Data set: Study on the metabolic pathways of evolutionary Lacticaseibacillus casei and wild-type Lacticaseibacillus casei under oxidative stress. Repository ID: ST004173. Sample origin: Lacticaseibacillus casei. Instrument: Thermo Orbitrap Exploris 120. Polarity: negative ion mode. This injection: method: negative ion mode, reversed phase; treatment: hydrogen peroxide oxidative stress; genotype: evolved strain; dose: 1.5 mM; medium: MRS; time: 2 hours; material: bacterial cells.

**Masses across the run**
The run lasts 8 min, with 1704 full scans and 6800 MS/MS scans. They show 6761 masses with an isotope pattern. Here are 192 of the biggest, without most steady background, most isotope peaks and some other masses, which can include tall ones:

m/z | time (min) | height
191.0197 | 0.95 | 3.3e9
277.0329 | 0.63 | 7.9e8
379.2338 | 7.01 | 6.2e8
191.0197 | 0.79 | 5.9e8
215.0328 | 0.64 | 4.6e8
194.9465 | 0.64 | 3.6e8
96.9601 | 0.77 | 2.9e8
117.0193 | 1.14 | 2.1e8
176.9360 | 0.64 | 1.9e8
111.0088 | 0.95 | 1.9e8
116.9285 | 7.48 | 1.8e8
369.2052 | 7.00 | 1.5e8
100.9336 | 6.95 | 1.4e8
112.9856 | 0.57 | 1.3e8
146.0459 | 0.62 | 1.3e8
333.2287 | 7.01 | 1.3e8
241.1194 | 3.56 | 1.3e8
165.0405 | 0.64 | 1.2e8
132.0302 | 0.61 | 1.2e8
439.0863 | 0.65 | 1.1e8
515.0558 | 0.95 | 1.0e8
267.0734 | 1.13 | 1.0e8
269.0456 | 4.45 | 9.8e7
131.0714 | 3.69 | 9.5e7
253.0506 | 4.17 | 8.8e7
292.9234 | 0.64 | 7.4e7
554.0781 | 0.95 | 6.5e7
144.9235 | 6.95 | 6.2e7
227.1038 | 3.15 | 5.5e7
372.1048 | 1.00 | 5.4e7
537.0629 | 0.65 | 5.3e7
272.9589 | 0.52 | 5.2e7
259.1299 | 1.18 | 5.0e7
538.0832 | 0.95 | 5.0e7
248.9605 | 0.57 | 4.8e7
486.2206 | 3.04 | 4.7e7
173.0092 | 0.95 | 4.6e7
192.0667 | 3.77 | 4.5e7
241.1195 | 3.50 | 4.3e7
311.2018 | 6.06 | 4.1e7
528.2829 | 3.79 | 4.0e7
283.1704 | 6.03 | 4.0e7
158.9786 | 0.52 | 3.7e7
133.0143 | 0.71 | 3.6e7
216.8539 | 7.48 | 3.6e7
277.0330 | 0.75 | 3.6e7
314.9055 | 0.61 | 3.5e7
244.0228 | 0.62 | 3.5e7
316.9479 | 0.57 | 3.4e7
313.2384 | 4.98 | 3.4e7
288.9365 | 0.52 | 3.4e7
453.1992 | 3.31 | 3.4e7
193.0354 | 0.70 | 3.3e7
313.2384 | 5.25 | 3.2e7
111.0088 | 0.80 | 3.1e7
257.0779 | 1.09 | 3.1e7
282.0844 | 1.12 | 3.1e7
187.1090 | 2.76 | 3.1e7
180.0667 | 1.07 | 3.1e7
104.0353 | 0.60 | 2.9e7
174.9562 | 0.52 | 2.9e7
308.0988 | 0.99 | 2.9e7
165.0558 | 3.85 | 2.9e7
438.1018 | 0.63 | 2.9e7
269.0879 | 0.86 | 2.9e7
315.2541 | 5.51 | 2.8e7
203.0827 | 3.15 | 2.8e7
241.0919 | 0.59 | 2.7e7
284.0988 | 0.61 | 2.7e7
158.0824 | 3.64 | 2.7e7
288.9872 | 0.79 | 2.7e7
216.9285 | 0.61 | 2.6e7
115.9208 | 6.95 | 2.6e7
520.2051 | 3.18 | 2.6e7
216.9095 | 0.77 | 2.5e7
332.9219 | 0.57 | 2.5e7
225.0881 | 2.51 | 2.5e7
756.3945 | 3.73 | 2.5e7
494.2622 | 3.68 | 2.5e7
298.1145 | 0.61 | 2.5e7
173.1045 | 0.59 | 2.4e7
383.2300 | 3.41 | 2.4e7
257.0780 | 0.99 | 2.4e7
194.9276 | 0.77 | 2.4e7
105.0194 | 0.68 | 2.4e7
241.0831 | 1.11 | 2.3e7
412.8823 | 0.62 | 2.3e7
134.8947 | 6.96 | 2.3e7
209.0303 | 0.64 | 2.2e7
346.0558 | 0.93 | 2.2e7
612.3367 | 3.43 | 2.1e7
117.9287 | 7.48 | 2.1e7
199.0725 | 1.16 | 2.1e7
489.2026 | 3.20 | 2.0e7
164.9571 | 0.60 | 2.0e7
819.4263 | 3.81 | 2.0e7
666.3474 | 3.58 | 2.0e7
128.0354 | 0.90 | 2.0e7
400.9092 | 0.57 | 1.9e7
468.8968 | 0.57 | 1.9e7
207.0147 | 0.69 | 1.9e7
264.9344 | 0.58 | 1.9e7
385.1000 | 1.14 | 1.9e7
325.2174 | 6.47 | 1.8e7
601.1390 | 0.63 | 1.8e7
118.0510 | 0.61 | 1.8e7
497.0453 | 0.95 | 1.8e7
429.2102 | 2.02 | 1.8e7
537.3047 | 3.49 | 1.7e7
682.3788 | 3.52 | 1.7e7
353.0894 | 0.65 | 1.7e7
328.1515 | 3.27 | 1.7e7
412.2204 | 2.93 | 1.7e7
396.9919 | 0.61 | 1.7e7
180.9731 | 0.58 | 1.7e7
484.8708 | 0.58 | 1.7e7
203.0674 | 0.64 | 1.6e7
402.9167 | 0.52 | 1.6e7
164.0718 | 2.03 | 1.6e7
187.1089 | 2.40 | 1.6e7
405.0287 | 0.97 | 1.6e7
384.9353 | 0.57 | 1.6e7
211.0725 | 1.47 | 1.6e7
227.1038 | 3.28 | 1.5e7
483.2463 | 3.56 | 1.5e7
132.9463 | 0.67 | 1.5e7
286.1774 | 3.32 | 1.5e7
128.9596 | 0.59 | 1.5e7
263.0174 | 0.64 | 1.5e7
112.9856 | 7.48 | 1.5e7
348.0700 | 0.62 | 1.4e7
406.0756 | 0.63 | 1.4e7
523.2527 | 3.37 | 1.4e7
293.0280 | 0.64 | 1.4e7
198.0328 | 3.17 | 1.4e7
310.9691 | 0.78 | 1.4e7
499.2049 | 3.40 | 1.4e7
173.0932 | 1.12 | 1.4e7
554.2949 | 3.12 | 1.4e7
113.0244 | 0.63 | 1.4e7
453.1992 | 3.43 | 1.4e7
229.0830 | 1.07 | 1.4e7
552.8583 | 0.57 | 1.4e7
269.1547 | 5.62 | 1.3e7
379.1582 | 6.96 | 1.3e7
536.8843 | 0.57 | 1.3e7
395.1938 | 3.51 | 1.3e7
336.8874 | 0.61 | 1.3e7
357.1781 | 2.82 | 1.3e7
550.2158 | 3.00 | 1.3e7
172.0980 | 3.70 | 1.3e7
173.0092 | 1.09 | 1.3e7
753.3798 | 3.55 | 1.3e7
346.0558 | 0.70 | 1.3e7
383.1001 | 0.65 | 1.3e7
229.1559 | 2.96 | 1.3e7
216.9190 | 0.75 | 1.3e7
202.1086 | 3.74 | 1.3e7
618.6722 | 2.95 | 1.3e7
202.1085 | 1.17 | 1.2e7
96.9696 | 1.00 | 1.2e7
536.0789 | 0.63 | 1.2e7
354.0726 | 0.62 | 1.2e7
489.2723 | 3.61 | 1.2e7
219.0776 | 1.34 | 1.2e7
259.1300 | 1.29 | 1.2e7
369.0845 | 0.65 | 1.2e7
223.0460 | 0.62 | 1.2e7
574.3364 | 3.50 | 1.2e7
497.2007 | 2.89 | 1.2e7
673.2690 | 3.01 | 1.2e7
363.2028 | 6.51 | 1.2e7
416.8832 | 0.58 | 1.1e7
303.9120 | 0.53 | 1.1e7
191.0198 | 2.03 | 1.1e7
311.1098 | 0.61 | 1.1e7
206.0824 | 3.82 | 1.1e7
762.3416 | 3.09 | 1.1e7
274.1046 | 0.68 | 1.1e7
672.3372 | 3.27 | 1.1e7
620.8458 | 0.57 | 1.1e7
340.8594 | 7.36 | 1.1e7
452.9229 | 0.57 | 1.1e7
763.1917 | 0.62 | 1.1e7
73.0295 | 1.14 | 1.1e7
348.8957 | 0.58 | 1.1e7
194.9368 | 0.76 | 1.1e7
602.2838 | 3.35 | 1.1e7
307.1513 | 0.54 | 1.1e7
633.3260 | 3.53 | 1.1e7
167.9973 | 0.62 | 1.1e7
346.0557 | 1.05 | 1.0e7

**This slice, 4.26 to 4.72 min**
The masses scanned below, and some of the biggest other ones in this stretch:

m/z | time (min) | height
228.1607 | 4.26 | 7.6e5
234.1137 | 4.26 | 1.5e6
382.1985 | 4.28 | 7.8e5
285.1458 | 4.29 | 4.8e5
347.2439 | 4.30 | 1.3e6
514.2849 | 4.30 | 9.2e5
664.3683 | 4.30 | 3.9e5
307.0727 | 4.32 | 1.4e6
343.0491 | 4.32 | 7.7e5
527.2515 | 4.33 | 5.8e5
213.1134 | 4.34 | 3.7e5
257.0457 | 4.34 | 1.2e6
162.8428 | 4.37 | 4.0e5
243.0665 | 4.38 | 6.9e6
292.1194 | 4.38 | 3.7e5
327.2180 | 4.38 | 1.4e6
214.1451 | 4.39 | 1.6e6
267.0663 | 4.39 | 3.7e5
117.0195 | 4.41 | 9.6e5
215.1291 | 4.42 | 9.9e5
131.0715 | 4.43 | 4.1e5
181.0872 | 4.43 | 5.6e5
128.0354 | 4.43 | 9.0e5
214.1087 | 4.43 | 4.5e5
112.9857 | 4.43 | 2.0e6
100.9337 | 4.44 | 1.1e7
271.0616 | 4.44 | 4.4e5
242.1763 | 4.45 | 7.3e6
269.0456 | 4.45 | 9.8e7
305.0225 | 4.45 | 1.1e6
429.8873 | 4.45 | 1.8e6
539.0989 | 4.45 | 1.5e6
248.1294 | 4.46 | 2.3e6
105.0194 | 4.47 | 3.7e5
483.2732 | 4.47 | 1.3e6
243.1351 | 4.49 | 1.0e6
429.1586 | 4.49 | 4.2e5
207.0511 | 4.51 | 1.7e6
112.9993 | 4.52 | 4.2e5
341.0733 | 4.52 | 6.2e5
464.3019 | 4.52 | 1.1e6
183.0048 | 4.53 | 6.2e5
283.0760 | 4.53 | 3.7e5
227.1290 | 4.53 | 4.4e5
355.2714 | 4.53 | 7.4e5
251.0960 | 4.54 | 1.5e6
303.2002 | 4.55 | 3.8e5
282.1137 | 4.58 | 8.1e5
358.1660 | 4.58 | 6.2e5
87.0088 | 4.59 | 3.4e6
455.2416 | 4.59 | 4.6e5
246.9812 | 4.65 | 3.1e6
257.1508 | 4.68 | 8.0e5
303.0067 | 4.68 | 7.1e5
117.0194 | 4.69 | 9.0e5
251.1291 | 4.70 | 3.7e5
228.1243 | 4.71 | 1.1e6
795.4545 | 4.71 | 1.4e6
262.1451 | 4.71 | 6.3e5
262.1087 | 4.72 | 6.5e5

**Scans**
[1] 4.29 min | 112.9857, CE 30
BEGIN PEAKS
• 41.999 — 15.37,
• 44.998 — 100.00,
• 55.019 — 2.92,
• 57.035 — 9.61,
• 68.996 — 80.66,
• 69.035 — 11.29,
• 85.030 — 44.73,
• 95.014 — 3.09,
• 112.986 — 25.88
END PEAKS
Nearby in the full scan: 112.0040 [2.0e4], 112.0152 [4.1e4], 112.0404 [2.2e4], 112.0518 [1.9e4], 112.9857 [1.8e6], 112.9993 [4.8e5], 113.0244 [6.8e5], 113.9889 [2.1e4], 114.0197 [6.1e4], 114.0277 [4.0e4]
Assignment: Neutral losses: CO2 to 68.996. The ion is C2F3O2-.

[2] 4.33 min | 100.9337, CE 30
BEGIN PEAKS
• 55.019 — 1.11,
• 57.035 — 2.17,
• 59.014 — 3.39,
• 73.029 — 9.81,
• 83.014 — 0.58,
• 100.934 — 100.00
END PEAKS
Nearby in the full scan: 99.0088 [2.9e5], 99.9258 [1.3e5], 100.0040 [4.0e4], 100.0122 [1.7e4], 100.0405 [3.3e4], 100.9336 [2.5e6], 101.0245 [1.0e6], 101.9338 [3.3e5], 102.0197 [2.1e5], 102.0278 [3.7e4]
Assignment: Unknown.

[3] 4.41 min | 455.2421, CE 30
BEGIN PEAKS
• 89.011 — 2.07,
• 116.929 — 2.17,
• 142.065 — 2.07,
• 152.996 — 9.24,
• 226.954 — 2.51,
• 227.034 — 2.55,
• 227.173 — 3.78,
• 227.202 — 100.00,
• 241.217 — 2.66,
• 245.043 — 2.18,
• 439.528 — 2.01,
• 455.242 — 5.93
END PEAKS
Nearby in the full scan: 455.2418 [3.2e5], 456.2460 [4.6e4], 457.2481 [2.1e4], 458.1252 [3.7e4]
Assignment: Peaks explained: 227.202 C14H27O2-, 152.996 C3H6O5P-. Level 3: LPG 14:0 | C20H41O9P | [M-H]-. The spectrum gives chain length, not branching or attachment site.

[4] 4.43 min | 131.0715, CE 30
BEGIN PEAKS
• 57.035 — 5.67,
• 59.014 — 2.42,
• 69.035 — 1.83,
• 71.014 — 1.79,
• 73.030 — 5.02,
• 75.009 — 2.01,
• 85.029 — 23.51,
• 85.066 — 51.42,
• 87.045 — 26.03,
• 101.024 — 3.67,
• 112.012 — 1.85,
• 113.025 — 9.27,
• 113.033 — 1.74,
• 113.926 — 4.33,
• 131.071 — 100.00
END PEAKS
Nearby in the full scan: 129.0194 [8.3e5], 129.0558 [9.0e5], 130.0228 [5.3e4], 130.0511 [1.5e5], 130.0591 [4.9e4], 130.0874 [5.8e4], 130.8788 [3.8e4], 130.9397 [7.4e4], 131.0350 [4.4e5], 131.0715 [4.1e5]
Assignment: The ion is C6H11O3-.

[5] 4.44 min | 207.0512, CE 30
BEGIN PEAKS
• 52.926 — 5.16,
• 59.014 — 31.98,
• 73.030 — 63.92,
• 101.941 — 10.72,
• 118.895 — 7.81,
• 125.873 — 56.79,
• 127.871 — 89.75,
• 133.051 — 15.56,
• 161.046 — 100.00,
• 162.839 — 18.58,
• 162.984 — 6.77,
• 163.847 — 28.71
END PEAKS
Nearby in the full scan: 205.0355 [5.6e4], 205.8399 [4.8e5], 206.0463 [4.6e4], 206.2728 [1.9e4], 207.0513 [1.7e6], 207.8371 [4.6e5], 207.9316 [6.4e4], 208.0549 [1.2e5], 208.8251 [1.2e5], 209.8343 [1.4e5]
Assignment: Assigned ions: 161.046 C6H9O5-, 133.051 C5H9O4-, 73.030 C3H5O2-, 59.014 C2H3O2-. The ion is C7H11O7-.

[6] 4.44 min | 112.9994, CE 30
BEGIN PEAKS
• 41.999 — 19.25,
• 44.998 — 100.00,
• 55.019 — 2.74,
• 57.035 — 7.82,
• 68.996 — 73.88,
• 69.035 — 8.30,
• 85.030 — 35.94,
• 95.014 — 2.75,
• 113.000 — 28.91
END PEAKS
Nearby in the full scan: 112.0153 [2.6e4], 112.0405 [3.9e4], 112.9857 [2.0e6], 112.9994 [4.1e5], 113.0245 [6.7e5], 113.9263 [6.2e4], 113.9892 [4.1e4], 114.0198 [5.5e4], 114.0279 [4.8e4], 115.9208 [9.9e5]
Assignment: Assigned ions: 44.998 CHO2-, 41.999 CNO-. Ion C3HN2O3-, likely [M-H]- of C3H2N2O3; structure open.
Structure candidates for C3H2N2O3 [M-H]-, most likely first: Parabanic acid, O=C1NC(=O)C(=O)N1 0.35; pyrazolidine-3,4,5-trione, O=C1NNC(=O)C1=O 0.08; other 0.57

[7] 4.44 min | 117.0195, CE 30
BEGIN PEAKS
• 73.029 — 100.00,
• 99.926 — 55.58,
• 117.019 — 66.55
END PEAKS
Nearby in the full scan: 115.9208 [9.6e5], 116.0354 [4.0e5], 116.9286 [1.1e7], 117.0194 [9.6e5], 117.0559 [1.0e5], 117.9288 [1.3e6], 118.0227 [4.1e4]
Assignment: The ion is C4H5O4-.

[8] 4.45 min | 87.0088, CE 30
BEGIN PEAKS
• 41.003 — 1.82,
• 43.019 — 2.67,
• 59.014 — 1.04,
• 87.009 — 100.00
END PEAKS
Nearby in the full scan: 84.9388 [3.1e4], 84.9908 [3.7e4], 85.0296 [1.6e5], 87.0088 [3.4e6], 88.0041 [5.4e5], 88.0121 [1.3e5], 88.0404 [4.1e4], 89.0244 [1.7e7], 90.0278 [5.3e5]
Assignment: The ion is C3H3O3-.

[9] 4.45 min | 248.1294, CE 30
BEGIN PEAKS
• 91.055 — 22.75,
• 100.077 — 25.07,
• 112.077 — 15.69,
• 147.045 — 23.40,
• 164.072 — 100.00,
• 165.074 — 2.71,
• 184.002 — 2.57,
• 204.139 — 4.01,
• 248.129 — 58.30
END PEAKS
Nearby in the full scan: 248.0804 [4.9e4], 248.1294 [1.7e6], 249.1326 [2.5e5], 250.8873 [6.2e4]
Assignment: Fragment formulas: 164.072 C9H10NO2-, 147.045 C9H7O2-, 100.077 C5H10NO-, 91.055 C7H7-. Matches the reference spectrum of 2-pentanamido-3-phenylpropanoic acid. Formula C14H19NO3, ion [M-H]-, structure C(=O)(CCCC)NC(Cc1ccccc1)C(=O)O. Isomers are not excluded.

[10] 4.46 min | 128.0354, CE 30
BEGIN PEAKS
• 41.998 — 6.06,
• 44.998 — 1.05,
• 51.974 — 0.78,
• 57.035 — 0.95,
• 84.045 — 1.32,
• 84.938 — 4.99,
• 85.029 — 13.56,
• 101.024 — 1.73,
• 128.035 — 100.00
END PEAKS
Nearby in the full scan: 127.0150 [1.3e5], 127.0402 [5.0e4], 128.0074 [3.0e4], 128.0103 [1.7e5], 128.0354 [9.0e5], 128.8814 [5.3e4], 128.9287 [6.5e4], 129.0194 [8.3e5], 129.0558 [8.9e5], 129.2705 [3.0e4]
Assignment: The ion is C5H6NO3-.

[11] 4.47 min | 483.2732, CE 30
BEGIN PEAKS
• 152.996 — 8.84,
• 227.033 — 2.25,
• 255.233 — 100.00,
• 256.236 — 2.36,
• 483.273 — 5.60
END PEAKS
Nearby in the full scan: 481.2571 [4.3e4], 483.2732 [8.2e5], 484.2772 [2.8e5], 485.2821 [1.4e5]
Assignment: Level 3: LPG 16:0 | C22H45O9P | [M-H]-.

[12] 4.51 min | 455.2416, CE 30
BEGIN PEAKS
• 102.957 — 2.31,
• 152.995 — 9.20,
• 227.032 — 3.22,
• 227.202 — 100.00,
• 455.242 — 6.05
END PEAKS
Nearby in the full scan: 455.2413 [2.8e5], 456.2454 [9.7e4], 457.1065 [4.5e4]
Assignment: Assigned product ions: 227.202 C14H27O2-, 152.995 C3H6O5P-. Lipid: LPG 14:0 (C20H41O9P, [M-H]-).

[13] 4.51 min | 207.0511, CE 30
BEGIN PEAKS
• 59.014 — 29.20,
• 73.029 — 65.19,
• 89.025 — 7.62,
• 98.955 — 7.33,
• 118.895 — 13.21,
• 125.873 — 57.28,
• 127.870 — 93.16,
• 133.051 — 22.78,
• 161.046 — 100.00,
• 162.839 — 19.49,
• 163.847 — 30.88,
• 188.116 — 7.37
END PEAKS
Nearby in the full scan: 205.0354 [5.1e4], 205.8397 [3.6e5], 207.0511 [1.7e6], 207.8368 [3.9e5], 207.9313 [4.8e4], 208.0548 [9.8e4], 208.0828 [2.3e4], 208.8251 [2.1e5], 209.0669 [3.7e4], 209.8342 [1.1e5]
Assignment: Assigned ions: 161.046 C6H9O5-, 73.029 C3H5O2-, 59.014 C2H3O2-. The ion is C7H11O7-.

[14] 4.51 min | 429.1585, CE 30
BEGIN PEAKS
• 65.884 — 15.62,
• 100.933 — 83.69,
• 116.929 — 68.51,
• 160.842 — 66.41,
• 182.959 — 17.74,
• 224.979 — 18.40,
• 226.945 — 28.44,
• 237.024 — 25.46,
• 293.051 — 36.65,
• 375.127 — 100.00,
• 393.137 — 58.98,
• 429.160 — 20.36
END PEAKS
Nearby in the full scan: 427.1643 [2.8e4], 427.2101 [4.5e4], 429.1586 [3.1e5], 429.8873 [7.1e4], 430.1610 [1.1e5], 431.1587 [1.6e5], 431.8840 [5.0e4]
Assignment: Neutral losses: 2 H2O to 393.137, 3 H2O to 375.127.

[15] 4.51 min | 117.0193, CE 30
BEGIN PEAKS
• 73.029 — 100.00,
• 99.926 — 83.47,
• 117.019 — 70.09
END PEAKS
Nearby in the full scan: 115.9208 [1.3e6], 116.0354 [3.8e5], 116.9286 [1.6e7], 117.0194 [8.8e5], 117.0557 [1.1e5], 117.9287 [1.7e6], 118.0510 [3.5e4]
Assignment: The ion is C4H5O4-.

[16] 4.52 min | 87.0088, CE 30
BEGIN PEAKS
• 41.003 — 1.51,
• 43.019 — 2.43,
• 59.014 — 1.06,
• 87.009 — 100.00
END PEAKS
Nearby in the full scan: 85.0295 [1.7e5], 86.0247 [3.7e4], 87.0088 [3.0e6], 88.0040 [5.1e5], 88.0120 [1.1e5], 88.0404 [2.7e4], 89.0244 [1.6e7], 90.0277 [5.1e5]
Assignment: The ion is C3H3O3-.

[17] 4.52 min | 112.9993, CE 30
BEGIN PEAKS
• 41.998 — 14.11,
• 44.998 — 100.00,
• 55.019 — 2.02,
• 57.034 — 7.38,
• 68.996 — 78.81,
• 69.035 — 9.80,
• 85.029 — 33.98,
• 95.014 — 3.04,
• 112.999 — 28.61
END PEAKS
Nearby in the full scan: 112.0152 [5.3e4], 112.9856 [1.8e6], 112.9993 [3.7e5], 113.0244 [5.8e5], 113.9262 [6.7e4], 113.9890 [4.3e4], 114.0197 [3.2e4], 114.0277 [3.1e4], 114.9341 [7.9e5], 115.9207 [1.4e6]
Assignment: Ion C3HN2O3-, likely [M-H]- of C3H2N2O3; structure open.
Structure candidates for C3H2N2O3 [M-H]-, most likely first: Parabanic acid, O=C1NC(=O)C(=O)N1 0.35; pyrazolidine-3,4,5-trione, O=C1NNC(=O)C1=O 0.08; other 0.57

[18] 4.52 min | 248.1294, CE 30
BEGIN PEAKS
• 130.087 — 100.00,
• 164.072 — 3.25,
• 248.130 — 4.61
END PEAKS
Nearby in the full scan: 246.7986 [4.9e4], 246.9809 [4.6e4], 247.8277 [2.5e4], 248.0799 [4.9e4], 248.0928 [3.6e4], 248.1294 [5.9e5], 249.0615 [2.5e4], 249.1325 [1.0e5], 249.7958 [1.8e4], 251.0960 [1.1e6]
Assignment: Ion C14H18NO3-, likely [M-H]- of C14H19NO3; structure open.
Structure candidates for C14H19NO3 [M-H]-, most likely first: phenylacetylleucine, CC(C)CC(NC(=O)Cc1ccccc1)C(=O)O 0.12; phenylacetylisoleucine, CCC(C)C(NC(=O)Cc1ccccc1)C(=O)O 0.06; other 0.82

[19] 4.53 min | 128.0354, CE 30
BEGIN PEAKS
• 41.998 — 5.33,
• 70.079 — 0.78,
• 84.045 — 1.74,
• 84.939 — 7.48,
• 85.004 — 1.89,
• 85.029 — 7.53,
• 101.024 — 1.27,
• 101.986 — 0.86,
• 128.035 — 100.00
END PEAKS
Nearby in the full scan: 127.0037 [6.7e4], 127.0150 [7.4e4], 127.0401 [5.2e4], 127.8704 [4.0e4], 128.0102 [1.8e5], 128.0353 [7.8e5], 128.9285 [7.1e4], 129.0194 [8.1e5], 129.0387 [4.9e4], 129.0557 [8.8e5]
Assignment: Fragments: 101.024 C4H5O3-, 85.029 C4H5O2-, 84.045 C4H6NO-, 41.998 CNO-. The ion is C5H6NO3-.

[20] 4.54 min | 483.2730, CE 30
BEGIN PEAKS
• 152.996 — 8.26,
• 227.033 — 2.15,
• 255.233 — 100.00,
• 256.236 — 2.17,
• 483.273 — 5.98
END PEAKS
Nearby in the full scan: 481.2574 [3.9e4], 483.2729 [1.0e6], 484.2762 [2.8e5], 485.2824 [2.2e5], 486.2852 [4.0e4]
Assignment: Assigned ions: 255.233 C16H31O2-, 152.996 C3H6O5P-. lysophosphatidylglycerol; LPG 16:0; C22H45O9P; [M-H]-. The spectrum gives chain length, not branching or attachment site.

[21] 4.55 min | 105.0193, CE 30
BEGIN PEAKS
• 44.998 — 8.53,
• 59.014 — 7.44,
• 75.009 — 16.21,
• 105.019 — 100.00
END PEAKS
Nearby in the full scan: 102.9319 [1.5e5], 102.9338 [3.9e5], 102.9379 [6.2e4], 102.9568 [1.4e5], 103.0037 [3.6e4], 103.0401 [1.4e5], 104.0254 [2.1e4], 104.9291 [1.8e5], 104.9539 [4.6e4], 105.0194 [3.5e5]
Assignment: Assigned ions: 75.009 C2H3O3-, 59.014 C2H3O2-, 44.998 CHO2-. The ion is C3H5O4-. Class: Organooxygen compounds.

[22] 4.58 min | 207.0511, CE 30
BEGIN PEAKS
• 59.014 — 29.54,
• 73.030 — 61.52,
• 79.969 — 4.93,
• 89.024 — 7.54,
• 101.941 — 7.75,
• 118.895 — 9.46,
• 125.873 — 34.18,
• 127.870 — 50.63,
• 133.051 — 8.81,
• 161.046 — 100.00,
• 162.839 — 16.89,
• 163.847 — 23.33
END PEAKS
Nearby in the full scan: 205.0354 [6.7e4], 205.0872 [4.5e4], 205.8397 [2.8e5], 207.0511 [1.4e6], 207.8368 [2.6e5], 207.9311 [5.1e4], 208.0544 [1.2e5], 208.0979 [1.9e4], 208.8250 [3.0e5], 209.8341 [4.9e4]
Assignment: Assigned product ions: 161.046 C6H9O5-, 73.030 C3H5O2-, 59.014 C2H3O2-. The ion is C7H11O7-.

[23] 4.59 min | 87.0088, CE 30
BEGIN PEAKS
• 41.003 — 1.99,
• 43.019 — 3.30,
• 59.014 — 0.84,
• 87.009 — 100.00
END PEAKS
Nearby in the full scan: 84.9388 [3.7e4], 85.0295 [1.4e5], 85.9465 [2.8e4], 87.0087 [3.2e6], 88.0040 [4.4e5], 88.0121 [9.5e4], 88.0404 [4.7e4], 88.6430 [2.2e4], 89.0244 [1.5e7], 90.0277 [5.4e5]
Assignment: The ion is C3H3O3-.

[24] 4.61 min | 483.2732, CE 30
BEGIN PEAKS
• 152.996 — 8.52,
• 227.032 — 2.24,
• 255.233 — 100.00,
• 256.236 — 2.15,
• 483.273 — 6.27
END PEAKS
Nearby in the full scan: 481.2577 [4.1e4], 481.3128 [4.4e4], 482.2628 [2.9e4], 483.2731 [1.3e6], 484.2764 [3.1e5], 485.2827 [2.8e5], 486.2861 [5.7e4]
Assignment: Level 3: LPG 16:0 | C22H45O9P | [M-H]-.

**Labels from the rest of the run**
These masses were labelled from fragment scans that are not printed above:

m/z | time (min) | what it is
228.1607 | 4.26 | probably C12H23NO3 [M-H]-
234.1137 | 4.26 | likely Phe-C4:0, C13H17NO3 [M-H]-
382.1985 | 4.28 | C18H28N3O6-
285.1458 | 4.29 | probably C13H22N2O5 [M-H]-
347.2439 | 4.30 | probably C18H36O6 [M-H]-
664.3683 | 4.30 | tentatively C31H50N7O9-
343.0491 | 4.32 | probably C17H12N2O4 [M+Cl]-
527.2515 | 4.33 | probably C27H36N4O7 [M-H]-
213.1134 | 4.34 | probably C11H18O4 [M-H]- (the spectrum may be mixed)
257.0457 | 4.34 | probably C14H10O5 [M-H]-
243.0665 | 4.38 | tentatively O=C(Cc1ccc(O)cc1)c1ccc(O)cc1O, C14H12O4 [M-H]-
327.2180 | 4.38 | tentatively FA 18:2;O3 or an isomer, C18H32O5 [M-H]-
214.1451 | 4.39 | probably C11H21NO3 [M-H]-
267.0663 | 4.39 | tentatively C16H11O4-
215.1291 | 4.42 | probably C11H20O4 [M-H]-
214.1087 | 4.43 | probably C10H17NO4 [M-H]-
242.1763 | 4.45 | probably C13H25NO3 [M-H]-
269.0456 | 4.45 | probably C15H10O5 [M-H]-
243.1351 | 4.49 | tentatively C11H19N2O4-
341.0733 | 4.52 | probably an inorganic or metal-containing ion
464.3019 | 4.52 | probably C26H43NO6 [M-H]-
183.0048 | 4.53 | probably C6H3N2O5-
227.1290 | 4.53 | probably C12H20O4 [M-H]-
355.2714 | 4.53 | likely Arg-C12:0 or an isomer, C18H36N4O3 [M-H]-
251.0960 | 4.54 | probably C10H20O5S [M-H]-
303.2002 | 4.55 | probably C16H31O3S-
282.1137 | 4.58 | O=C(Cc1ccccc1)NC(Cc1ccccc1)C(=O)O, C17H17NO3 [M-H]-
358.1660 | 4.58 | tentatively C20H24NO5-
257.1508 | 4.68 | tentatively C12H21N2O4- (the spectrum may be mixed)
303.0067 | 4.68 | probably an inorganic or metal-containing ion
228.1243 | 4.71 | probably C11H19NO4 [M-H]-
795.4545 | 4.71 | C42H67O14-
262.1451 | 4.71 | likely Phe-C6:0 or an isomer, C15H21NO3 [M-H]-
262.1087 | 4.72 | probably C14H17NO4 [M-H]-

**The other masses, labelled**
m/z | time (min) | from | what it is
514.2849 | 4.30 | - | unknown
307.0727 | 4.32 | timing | probably [M-H]- of the molecule that gives 343.0491 (C17H12N2O4)
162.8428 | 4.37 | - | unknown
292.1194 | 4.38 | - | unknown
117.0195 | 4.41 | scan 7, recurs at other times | C4H5O4- (perhaps background, or a peak's tail)
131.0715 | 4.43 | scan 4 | C6H11O3-
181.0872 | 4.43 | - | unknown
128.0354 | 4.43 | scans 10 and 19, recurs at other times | C5H6NO3- (perhaps background, or a peak's tail)
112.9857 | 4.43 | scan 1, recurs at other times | probably C2F3O2- (perhaps background, or a peak's tail)
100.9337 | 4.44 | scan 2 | unknown
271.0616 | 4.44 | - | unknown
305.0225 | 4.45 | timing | probably [M+Cl]- of the molecule that gives 269.0456 (C15H10O5)
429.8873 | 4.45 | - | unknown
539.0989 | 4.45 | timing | probably [2M-H]- of the molecule that gives 269.0456 (C15H10O5)
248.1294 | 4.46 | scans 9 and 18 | putatively 2-pentanamido-3-phenylpropanoic acid, C14H19NO3 [M-H]-
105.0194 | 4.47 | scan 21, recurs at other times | C3H5O4- (perhaps background, or a peak's tail)
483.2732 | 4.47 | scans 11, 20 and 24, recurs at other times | LPG 16:0, C22H45O9P [M-H]- (perhaps background, or a peak's tail)
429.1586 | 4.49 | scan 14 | unknown
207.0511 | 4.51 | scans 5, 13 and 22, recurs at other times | C7H11O7- (perhaps background, or a peak's tail)
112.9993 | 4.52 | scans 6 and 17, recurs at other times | probably C3H2N2O3 [M-H]- (perhaps background, or a peak's tail)
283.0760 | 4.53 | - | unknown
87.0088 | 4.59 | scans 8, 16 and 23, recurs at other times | C3H3O3- (perhaps background, or a peak's tail)
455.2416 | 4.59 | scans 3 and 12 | LPG 14:0, C20H41O9P [M-H]-
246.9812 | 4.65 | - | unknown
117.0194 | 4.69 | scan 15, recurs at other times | C4H5O4- (perhaps background, or a peak's tail)
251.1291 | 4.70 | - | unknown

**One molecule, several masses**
- At 4.32 min, 2 masses probably come from one molecule, C17H12N2O4: 343.0491 [M+Cl]- and 307.0727 [M-H]-.
- At 4.45 min, 3 masses probably come from one molecule, C15H10O5: 269.0456 [M-H]-, 305.0225 [M+Cl]- and 539.0989 [2M-H]-.